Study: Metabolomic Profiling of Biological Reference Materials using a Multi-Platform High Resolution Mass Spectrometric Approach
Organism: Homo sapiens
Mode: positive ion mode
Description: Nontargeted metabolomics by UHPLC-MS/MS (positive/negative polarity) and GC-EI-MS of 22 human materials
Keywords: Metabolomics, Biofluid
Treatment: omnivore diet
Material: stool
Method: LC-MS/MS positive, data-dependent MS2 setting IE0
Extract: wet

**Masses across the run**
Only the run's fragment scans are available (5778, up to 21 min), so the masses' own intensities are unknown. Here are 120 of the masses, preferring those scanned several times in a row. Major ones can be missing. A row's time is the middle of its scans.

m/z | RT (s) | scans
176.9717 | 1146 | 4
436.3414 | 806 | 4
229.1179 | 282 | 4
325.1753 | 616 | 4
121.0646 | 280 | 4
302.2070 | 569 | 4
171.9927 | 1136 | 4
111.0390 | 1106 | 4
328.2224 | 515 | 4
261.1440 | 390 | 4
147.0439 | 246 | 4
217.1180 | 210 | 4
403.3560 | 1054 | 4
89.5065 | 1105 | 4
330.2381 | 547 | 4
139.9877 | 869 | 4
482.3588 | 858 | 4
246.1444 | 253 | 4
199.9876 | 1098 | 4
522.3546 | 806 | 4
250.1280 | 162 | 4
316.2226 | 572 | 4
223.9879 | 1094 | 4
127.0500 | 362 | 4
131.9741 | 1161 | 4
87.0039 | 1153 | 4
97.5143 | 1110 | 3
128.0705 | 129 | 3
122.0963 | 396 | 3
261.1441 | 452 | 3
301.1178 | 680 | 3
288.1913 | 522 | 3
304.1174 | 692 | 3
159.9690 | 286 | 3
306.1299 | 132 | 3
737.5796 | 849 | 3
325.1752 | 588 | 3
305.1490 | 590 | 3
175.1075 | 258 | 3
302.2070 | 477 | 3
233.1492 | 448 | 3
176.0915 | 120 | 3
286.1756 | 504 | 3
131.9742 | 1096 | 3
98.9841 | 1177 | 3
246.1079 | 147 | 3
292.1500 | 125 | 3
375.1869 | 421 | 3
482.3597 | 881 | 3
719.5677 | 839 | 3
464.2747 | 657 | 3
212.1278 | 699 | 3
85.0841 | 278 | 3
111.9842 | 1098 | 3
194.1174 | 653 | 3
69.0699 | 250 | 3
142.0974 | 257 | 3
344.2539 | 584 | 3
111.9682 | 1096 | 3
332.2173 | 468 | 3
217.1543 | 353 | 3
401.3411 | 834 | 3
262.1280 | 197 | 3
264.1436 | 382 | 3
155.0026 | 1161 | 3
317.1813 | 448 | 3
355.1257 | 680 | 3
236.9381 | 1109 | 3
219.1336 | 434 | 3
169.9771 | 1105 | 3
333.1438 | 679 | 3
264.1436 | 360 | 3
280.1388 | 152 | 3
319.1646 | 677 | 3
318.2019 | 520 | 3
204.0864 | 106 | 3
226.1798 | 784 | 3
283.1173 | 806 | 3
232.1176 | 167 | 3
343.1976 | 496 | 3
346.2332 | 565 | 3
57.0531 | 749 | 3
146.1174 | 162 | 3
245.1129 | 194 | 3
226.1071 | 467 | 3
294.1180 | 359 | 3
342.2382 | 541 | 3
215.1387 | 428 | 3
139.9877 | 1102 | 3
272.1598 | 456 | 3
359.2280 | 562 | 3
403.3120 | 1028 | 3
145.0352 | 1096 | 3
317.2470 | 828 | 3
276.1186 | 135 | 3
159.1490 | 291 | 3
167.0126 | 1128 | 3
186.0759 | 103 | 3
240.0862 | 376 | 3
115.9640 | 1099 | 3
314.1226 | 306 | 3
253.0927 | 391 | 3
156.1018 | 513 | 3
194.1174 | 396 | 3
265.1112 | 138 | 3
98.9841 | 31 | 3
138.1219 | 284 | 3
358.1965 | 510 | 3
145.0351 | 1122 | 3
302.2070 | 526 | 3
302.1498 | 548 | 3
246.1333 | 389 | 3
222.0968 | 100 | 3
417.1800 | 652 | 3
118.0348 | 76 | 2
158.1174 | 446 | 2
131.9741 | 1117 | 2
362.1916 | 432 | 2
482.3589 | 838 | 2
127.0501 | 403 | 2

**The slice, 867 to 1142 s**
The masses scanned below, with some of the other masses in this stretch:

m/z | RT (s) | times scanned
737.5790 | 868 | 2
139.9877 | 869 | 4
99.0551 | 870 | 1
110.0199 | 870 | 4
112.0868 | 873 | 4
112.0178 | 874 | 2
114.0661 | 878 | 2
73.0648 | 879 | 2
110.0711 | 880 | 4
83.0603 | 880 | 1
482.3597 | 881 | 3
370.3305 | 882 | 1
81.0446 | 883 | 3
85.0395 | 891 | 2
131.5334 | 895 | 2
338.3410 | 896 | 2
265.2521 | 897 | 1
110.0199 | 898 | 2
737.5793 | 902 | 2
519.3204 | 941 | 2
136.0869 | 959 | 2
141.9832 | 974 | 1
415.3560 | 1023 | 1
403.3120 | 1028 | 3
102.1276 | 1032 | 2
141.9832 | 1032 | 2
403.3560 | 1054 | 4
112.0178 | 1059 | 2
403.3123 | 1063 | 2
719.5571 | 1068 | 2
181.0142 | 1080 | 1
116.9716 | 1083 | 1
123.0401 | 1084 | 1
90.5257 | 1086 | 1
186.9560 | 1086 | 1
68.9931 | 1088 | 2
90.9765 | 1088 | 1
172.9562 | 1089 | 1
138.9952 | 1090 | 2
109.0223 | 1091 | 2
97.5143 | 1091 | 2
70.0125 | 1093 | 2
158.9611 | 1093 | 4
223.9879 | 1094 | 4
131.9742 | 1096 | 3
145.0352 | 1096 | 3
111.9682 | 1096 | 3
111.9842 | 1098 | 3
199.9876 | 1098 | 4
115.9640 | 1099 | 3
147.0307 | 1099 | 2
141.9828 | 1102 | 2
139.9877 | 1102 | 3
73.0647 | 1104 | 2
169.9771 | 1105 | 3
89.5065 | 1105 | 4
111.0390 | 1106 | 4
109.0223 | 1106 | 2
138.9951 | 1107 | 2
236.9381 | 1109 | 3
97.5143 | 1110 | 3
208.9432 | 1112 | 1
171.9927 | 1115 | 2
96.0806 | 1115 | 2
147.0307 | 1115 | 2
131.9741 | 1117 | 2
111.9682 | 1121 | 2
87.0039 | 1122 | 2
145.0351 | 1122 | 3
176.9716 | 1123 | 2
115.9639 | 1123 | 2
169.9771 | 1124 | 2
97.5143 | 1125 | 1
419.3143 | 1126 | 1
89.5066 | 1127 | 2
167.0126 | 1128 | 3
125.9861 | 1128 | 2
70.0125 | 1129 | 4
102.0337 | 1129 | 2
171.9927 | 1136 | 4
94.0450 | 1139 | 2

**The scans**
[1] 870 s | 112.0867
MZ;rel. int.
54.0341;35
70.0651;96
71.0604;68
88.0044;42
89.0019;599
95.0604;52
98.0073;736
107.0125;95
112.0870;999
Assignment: C5H10N3+; most likely C5H9N3 as [M+H]+. No structure assigned. Some main peaks are unassigned, so the spectrum may be mixed.

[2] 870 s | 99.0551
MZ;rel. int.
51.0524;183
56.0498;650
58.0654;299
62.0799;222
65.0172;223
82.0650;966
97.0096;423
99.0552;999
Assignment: Best ion formula, uncertain: C4H7N2O+. This scan alone may not settle the call.

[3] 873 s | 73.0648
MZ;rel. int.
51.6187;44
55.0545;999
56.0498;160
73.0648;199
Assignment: C4H9O+; most likely C4H8O as [M+H]+. No structure assigned. (p = 0.95). Class: Organooxygen compounds.
Candidates for C4H8O [M+H]+, with the chance of each: 2-methylpropanal, CC(C)C=O (29%); Butanone, CCC(C)=O (16%); Butanal, CCCC=O (14%); none of these (41%)
Peak assignments: 55.0545: C4H7+ (H2O lost); 73.0648: C4H9O+ precursor

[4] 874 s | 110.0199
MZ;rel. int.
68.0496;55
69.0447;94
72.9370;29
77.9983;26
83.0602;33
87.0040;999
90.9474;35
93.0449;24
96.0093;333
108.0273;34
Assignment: Reads as inorganic or metal-containing ion. This scan alone may not settle the call. (p = 0.90)

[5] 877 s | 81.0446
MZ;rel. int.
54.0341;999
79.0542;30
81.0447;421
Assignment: C4H5N2+; most likely C4H4N2 as [M+H]+. No structure assigned. This scan alone may not settle the call. (p = 0.91).
Peak assignments: 54.0341: C3H4N+ (HCN lost); 81.0447: C4H5N2+ precursor

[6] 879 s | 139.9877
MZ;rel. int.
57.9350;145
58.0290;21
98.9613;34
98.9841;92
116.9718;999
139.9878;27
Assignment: Reads as inorganic or metal-containing ion. This scan alone may not settle the call. (p = 0.78)

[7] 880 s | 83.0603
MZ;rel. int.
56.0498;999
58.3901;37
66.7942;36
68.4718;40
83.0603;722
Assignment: [M+H]+ of C4H6N2; best candidate, uncertain: Fomepizole, Cc1cn[nH]c1. (p = 0.64). Class: Azoles. This scan alone may not settle the call.
Candidates for C4H6N2 [M+H]+, with the chance of each: Fomepizole, Cc1cn[nH]c1 (64%); 4-methylimidazole, Cc1cnc[nH]1 (5%); none of these (31%)
Peak assignments: 56.0498: C3H6N+ (HCN lost); 83.0603: C4H7N2+ precursor

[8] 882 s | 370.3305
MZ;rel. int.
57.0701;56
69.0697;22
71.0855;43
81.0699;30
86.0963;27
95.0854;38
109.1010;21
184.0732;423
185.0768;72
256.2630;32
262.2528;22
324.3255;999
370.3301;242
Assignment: Losses from the precursor: CH2O2 to 324.3255. Small ions: 57.0701 C4H9+. No formula scored well. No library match.

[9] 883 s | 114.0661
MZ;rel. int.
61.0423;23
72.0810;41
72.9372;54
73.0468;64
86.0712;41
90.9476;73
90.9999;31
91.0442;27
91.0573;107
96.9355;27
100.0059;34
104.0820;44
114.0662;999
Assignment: Ion formula C4H8N3O+; adduct and structure open.

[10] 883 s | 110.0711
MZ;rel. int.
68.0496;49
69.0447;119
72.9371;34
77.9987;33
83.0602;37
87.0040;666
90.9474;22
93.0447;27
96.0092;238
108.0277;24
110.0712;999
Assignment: C5H8N3+; most likely C5H7N3 as [M+H]+. No structure assigned.

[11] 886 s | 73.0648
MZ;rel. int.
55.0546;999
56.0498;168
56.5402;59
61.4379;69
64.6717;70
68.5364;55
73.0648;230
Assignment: C4H9O+; most likely C4H8O as [M+H]+. No structure assigned. (p = 0.95). Class: Organooxygen compounds.
Candidates for C4H8O [M+H]+, with the chance of each: 2-methylpropanal, CC(C)C=O (29%); Butanone, CCC(C)=O (16%); Butanal, CCCC=O (14%); none of these (41%)
Peak assignments: 55.0546: C4H7+ (H2O lost); 73.0648: C4H9O+ precursor

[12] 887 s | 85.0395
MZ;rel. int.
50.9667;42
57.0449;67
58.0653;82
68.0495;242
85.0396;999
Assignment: C3H5N2O+; most likely C3H4N2O as [M+H]+. No structure assigned.

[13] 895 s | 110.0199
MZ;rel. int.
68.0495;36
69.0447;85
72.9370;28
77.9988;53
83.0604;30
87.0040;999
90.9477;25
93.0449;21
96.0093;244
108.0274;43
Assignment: Reads as inorganic or metal-containing ion. This scan alone may not settle the call. (p = 0.90)

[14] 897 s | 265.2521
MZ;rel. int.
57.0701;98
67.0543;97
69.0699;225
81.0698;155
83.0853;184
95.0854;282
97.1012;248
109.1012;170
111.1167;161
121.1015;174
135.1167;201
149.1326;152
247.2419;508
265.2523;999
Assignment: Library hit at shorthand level: FA 18:1 | C18H34O2 | [M+H-H2O]+. Compound class: fatty acid.
Peak assignments: 57.0701: C4H9+; 67.0543: C5H7+ (C13H26O lost); 69.0699: C5H9+ (C13H24O lost); 81.0698: C6H9+ (C12H24O lost); 83.0853: C6H11+ (C12H22O lost); 95.0854: C7H11+ (C11H22O lost); 97.1012: C7H13+ (C11H20O lost); 109.1012: C8H13+ (C10H20O lost); 111.1167: C8H15+ (C10H18O lost); 121.1015: C9H13+ (C9H20O lost); 135.1167: C10H15+ (C8H18O lost); 149.1326: C11H17+ (C7H16O lost); 247.2419: C18H31+ (H2O lost); 265.2523: C18H33O+ precursor

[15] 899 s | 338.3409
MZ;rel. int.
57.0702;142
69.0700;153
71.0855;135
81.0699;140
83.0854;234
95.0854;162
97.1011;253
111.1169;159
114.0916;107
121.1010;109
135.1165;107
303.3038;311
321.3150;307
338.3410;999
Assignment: [M+H]+ of FA 22:1 amide, C22H43NO; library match, given at the level the spectrum supports. Class: fatty acid amide.
Peak assignments: 57.0702: C4H9+; 69.0700: C5H9+; 71.0855: C5H11+; 81.0699: C6H9+; 83.0854: C6H11+; 95.0854: C7H11+; 97.1011: C7H13+; 111.1169: C8H15+; 114.0916: C6H12NO+; 121.1010: C9H13+; 135.1165: C10H15+; 303.3038: C22H39+ (H2O + NH3 lost); 321.3150: C22H41O+ (NH3 lost); 338.3410: C22H44NO+ precursor

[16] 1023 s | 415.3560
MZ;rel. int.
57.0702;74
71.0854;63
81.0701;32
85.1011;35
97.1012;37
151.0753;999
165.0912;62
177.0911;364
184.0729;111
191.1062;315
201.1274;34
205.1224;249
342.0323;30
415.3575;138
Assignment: Ion formula C28H47O2+; adduct and structure open. (p = 0.99).
Peak assignments: 57.0702: C4H9+; 71.0854: C5H11+; 151.0753: C9H11O2+; 165.0912: C10H13O2+; 177.0911: C11H13O2+; 191.1062: C12H15O2+; 205.1224: C13H17O2+; 415.3575: C28H47O2+ precursor

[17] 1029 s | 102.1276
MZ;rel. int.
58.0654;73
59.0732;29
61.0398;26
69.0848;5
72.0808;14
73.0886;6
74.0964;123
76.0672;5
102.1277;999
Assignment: Ion formula C6H16N+; adduct and structure open. (p = 1.00). Class: Organonitrogen compounds.
Peak assignments: 58.0654: C3H8N+ (C3H8 lost); 72.0808: C4H10N+ (C2H6 lost); 74.0964: C4H12N+ (C2H4 lost); 102.1277: C6H16N+ precursor

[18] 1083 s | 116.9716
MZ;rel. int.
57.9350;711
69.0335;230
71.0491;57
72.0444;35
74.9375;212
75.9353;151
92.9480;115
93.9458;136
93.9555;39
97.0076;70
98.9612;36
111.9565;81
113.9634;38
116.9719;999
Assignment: Reads as inorganic or metal-containing ion. (p = 0.80)

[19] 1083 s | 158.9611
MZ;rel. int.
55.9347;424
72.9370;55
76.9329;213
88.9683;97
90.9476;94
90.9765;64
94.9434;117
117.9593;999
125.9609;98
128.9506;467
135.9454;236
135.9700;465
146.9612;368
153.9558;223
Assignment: Reads as inorganic or metal-containing ion. (p = 0.80)

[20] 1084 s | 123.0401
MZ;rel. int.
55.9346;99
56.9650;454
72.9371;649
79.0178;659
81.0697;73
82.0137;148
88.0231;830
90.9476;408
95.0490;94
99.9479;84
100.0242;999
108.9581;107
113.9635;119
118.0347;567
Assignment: Reads as magnesium adduct ion (MgC4H7N2O+). This scan alone may not settle the call. (p = 0.90)

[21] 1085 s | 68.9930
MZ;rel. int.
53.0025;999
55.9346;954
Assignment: Reads as inorganic or metal-containing ion. This scan alone may not settle the call. (p = 0.78)

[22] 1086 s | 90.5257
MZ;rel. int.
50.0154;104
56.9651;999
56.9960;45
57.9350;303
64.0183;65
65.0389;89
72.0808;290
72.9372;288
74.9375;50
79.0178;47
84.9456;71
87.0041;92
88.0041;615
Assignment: No formula scored well. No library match.

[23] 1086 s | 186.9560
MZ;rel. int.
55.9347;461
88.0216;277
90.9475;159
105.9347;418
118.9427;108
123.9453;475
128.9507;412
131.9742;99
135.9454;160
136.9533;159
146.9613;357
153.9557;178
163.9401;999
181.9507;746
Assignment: Reads as inorganic or metal-containing ion. (p = 0.80)

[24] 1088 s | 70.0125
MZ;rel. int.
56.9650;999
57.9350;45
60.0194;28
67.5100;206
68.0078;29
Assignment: Reads as inorganic or metal-containing ion. This scan alone may not settle the call. (p = 0.78)

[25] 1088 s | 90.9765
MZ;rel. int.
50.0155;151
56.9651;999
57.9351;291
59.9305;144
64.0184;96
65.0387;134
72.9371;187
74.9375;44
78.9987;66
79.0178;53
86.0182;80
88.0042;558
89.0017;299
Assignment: No formula scored well. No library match.

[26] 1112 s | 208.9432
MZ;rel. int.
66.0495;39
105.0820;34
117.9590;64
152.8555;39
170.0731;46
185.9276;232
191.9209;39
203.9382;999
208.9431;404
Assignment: Reads as inorganic or metal-containing ion. (p = 0.80)

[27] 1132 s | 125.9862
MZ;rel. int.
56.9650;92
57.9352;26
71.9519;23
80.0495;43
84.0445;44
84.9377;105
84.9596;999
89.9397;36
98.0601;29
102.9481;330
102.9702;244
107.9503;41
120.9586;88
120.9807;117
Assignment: Reads as inorganic or metal-containing ion. (p = 0.80)

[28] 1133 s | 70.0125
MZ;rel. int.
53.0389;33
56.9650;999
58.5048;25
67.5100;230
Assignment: Reads as inorganic or metal-containing ion. This scan alone may not settle the call. (p = 0.78)

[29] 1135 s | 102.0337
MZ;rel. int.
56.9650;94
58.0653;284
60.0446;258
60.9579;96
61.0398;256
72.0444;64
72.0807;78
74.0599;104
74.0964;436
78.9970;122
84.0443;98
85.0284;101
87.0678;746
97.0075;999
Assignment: No formula scored well. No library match.

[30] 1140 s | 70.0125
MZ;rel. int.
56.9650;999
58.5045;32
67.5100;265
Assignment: Reads as inorganic or metal-containing ion. This scan alone may not settle the call. (p = 0.78)

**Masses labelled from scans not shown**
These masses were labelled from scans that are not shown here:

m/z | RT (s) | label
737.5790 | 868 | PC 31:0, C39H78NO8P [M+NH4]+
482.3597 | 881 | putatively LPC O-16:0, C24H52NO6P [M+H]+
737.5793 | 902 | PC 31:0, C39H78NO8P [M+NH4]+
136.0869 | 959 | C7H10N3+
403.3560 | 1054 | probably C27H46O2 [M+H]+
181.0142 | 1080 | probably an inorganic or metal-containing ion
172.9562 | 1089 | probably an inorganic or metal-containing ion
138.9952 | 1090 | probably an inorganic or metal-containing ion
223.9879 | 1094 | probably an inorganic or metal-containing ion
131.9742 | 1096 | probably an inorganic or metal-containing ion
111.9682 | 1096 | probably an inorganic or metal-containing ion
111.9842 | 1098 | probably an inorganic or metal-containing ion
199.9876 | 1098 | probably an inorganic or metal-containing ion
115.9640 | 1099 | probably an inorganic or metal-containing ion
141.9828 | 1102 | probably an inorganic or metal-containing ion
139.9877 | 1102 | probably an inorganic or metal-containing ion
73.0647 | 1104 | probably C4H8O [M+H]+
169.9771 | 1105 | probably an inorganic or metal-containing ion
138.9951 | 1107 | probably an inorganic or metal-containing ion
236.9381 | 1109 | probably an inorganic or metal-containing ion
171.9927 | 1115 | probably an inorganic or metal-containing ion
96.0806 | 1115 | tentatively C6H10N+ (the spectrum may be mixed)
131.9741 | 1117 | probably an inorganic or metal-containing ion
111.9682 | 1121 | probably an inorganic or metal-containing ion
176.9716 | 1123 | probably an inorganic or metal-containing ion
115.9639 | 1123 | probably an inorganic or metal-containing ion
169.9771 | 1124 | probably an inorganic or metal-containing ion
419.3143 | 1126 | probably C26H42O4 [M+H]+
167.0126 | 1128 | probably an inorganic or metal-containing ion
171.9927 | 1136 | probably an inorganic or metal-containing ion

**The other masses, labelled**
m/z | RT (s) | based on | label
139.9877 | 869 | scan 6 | probably an inorganic or metal-containing ion
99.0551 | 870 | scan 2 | tentatively C4H7N2O+
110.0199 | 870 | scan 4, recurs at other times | probably an inorganic or metal-containing ion (perhaps background, or a peak's tail)
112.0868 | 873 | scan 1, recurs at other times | probably C5H9N3 [M+H]+ (the spectrum may be mixed) (perhaps background, or a peak's tail)
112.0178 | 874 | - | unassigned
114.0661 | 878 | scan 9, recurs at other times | probably C4H8N3O+ (perhaps background, or a peak's tail)
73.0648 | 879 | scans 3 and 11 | probably C4H8O [M+H]+
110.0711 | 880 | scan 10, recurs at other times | probably C5H7N3 [M+H]+ (perhaps background, or a peak's tail)
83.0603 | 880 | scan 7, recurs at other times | tentatively Fomepizole, C4H6N2 [M+H]+ (perhaps background, or a peak's tail)
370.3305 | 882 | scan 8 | unassigned
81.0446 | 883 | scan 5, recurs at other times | probably C4H4N2 [M+H]+ (perhaps background, or a peak's tail)
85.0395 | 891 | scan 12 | probably C3H4N2O [M+H]+
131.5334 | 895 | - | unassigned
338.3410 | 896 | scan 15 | putatively FA 22:1 amide, C22H43NO [M+H]+, usually a lab contaminant
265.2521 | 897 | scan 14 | putatively FA 18:1, C18H34O2 [M+H-H2O]+
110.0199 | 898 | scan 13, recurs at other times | probably an inorganic or metal-containing ion (perhaps background, or a peak's tail)
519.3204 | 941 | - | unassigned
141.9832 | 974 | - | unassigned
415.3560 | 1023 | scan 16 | C28H47O2+
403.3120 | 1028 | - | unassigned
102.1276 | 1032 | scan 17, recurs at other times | C6H16N+ (perhaps background, or a peak's tail)
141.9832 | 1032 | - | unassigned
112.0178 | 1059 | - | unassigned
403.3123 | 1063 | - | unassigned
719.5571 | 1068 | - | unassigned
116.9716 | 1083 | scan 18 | probably an inorganic or metal-containing ion
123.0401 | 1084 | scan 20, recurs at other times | probably a magnesium adduct ion (perhaps background, or a peak's tail)
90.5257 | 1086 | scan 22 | unassigned
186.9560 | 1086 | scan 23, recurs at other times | probably an inorganic or metal-containing ion (perhaps background, or a peak's tail)
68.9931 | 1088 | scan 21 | probably an inorganic or metal-containing ion
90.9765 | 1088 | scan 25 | unassigned
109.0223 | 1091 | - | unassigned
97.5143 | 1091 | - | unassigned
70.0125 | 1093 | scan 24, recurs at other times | probably an inorganic or metal-containing ion (perhaps background, or a peak's tail)
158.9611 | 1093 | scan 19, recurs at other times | probably an inorganic or metal-containing ion (perhaps background, or a peak's tail)
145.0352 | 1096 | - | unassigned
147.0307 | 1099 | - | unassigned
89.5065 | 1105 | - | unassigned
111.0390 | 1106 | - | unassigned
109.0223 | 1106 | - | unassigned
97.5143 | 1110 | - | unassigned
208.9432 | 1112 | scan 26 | probably an inorganic or metal-containing ion
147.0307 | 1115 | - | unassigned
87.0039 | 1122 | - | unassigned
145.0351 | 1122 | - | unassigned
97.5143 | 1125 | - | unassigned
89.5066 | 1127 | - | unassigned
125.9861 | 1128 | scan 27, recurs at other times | probably an inorganic or metal-containing ion (perhaps background, or a peak's tail)
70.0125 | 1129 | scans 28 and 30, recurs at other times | probably an inorganic or metal-containing ion (perhaps background, or a peak's tail)
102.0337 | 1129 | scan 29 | unassigned
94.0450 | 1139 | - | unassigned